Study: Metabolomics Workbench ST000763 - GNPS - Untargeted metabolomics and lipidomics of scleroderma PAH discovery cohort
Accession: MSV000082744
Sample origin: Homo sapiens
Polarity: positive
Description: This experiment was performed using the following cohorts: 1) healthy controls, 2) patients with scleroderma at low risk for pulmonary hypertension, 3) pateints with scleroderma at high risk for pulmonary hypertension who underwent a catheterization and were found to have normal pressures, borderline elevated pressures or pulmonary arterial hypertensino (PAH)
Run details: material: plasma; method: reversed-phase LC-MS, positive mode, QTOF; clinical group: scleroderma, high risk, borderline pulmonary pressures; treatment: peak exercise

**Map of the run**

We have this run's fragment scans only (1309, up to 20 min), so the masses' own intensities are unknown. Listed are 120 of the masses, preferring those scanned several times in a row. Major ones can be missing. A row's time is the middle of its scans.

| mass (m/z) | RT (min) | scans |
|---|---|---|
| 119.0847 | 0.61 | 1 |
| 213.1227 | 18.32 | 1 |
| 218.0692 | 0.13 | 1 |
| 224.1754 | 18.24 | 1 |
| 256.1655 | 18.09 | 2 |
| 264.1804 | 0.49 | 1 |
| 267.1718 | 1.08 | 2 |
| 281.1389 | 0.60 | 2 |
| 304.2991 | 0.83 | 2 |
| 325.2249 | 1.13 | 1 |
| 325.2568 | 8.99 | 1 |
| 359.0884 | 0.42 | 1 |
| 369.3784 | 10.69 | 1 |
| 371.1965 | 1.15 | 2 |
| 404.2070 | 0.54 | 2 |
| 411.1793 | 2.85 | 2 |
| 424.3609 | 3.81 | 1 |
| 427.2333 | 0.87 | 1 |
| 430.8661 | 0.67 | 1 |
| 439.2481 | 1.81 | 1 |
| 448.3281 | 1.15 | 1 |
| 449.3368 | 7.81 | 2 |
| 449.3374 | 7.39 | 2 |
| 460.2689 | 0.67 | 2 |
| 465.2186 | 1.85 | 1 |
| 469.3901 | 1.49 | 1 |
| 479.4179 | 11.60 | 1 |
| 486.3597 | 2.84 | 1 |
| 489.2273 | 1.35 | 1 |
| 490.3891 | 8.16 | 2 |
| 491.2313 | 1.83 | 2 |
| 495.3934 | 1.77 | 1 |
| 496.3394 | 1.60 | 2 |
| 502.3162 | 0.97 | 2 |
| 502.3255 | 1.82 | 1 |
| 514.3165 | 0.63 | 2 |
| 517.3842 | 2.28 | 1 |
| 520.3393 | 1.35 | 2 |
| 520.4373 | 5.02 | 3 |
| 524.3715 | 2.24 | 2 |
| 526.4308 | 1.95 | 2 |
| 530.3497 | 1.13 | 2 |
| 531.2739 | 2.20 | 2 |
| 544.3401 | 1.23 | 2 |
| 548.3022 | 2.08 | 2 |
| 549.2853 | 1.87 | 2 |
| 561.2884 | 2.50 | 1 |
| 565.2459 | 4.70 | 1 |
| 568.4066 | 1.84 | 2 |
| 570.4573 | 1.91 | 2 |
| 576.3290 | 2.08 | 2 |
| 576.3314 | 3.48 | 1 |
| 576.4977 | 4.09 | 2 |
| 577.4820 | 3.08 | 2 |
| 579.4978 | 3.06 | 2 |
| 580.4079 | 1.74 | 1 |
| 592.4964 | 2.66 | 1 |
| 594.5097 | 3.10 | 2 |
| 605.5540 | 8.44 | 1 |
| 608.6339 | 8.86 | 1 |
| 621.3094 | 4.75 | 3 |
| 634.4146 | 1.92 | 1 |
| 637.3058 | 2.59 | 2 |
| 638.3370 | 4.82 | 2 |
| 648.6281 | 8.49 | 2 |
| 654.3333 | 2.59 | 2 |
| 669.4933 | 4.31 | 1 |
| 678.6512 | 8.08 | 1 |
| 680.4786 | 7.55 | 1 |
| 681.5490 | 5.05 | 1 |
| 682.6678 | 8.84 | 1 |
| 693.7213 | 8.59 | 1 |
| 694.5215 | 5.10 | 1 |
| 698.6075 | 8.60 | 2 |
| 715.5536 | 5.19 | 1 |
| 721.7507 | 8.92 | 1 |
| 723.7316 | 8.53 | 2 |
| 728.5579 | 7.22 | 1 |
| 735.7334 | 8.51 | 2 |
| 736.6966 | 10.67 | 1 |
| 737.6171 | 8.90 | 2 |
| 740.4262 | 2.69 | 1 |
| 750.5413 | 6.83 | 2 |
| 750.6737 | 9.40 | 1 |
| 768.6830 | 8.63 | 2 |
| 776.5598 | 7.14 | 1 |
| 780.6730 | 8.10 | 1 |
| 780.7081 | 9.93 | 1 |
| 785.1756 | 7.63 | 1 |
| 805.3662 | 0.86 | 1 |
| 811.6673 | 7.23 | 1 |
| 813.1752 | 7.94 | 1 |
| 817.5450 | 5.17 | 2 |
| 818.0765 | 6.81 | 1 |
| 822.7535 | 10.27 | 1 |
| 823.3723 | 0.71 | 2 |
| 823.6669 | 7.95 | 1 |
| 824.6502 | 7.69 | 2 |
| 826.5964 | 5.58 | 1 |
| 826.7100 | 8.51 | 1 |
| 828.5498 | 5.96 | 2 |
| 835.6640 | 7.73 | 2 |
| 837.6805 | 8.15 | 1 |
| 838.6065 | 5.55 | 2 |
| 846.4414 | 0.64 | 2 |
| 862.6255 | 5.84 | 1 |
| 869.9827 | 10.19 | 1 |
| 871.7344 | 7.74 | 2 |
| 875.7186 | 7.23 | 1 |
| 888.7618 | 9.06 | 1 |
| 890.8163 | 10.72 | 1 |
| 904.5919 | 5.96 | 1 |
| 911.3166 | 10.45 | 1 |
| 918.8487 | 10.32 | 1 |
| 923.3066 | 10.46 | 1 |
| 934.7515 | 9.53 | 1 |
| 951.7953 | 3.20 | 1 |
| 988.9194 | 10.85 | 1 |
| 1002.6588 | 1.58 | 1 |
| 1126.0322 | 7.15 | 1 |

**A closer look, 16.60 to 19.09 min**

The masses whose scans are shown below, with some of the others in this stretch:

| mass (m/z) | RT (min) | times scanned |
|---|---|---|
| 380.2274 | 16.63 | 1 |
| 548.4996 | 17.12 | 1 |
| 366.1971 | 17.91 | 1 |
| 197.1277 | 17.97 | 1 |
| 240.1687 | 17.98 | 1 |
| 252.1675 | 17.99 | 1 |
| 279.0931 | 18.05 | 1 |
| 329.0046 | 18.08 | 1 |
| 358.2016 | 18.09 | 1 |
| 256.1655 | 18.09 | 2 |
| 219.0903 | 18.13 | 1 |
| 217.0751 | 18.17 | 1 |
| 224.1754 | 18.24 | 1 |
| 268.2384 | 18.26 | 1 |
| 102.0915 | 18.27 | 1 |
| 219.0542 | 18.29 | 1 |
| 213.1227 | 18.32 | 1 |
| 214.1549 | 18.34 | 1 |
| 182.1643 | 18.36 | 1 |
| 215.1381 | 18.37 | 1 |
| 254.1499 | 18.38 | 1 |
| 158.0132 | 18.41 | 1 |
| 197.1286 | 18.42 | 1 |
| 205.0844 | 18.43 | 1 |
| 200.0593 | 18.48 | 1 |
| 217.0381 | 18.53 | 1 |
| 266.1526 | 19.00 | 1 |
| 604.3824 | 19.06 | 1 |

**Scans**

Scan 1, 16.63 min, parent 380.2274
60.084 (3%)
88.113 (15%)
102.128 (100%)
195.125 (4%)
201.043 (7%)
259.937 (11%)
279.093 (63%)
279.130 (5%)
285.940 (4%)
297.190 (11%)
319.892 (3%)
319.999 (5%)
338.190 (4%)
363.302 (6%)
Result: By mass alone: 102.128 C6H16N+, 88.113 C5H14N+. Formula: undetermined. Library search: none.

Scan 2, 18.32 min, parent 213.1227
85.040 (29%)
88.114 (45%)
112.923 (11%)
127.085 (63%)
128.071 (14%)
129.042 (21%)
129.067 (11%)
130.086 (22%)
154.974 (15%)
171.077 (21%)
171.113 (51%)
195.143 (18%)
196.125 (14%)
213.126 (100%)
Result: Losses from the precursor: C2H2O to 171.113, C3H6 to 171.077. By mass alone: 85.040 C3H5N2O+. Formula: undetermined. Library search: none.

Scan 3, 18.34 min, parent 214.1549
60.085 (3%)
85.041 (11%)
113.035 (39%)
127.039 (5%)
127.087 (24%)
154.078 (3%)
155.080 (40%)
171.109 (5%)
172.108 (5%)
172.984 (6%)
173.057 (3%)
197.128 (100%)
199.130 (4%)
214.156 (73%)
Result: Ion C10H20N3O2+, likely [M+H]+ of C10H19N3O2; structure open. A better scan would help confirm this. (p = 0.76).
Assigned peaks: 113.035 C4H5N2O2+ | 127.087 C6H11N2O+ | 172.108 C7H14N3O2+ | 197.128 C10H17N2O2+ | 214.156 C10H20N3O2+ (precursor)

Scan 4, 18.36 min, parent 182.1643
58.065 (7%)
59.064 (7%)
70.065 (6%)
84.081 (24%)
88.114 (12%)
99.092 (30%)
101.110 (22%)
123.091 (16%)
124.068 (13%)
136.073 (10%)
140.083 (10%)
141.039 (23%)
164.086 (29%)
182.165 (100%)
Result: Tentative composition C10H20N3+. A better scan would help confirm this.

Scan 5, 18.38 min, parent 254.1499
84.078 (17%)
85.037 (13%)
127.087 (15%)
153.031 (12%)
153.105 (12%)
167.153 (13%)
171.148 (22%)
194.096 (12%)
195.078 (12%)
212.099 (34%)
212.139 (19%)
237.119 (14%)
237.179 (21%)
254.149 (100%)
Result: Losses from the precursor: C2H2O to 212.139, C3H9N to 195.078. Formula: undetermined. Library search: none.

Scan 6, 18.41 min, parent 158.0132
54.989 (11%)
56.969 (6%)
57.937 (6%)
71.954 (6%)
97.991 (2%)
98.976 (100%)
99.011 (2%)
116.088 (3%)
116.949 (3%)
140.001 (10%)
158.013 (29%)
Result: Reads as inorganic or metal-containing ion. (p = 0.80)

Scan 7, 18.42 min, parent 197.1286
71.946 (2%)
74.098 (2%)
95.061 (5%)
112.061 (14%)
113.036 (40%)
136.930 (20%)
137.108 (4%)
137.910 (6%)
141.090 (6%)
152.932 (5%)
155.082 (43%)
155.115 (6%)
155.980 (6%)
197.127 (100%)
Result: Elutes with scan 3, and together they fit one molecule, C10H19N3O2, as [M+H]+ there and [M+H-NH3]+ here. So this ion is probably C10H17N2O2+.
Assigned peaks: 74.098 C4H12N+ | 95.061 C5H7N2+ | 113.036 C4H5N2O2+ | 137.108 C8H13N2+ | 155.082 C7H11N2O2+ | 197.127 C10H17N2O2+ (precursor)

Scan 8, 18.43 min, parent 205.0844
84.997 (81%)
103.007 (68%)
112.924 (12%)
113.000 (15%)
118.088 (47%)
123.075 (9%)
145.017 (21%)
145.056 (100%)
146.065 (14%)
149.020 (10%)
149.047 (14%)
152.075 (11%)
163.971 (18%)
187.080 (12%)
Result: Likely calcium adduct ion: CaC6H17N2O3+. A better scan would help confirm this. (p = 0.67)

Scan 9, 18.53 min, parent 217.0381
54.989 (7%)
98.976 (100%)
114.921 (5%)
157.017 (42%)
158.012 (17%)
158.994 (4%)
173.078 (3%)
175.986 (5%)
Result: Losses from the precursor: C2H4O2 to 157.017. Candidate ion formulas, none certain: C5H15O5P2+, score 0.44. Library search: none.

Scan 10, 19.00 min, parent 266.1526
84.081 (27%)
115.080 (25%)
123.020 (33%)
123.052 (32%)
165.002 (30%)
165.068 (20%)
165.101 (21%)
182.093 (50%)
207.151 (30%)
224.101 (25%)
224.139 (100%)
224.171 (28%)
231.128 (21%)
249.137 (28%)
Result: By mass alone: 84.081 C5H10N+. Often a marker: 84.081 (lysine or pipecolate immonium); isomers are possible. Formula: undetermined. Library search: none.

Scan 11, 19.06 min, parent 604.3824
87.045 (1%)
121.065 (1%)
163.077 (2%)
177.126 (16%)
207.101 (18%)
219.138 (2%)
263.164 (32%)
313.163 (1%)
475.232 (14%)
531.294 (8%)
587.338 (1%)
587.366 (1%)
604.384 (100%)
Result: Tentatively Cc1cc(CCC(=O)OCCOCCOCCOC(=O)CCc2cc(C)c(O)c(C(C)(C)C)c2)cc(C(C)(C)C)c1O (C34H50O8, [M+NH4]+). (p = 0.68).
Assigned peaks: 121.065 C8H9O+ | 163.077 C10H11O2+ | 177.126 C12H17O+ | 207.101 C12H15O3+ | 219.138 C14H19O2+ | 263.164 C16H23O3+ | 475.232 C26H35O8+ | 531.294 C30H43O8+ | 604.384 C34H54NO8+ (precursor)
Candidates for C34H50O8 [M+NH4]+, with the chance of each: Cc1cc(CCC(=O)OCCOCCOCCOC(=O)CCc2cc(C)c(O)c(C(C)(C)C)c2)cc(C(C)(C)C)c1O 68% | Cc1cc(O)c(C(C)(C)C)cc1CCC(=O)OCCOCCOCCOC(=O)CCc1cc(C(C)(C)C)c(O)cc1C 5% | not listed 27%

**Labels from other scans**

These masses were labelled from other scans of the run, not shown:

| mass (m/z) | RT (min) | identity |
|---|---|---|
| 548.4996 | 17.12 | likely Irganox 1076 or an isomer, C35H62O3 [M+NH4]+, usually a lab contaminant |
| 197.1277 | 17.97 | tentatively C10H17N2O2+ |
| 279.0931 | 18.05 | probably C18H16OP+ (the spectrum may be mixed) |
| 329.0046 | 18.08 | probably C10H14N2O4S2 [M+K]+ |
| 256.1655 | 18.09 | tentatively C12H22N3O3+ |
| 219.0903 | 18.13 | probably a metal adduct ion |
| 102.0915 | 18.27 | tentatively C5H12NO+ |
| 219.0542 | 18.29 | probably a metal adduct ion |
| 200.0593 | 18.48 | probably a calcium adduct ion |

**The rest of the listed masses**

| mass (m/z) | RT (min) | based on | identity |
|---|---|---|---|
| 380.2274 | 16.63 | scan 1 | no label |
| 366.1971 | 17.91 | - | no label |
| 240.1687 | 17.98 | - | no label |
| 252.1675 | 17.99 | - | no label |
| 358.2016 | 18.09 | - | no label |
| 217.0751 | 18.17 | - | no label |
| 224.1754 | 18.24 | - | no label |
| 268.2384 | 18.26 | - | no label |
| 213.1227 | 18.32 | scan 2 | no label |
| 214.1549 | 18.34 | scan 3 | probably C10H19N3O2 [M+H]+ |
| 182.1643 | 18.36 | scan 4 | tentatively C10H20N3+ |
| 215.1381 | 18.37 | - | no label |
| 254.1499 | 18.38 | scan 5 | no label |
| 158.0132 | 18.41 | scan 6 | probably an inorganic or metal-containing ion |
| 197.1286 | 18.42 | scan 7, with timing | probably [M+H-NH3]+ of the molecule that gives 214.1549 (C10H19N3O2) |
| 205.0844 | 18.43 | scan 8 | probably a calcium adduct ion |
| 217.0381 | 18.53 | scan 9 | no label |
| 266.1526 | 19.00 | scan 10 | no label |
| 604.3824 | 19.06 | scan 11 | tentatively Cc1cc(CCC(=O)OCCOCCOCCOC(=O)CCc2cc(C)c(O)c(C(C)(C)C)c2)cc(C(C)(C)C)c1O, C34H50O8 [M+NH4]+, usually a lab contaminant |

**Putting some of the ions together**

- At 18.34 min, 2 masses probably come from one molecule, C10H19N3O2: 214.1549 [M+H]+ and 197.1286 [M+H-NH3]+.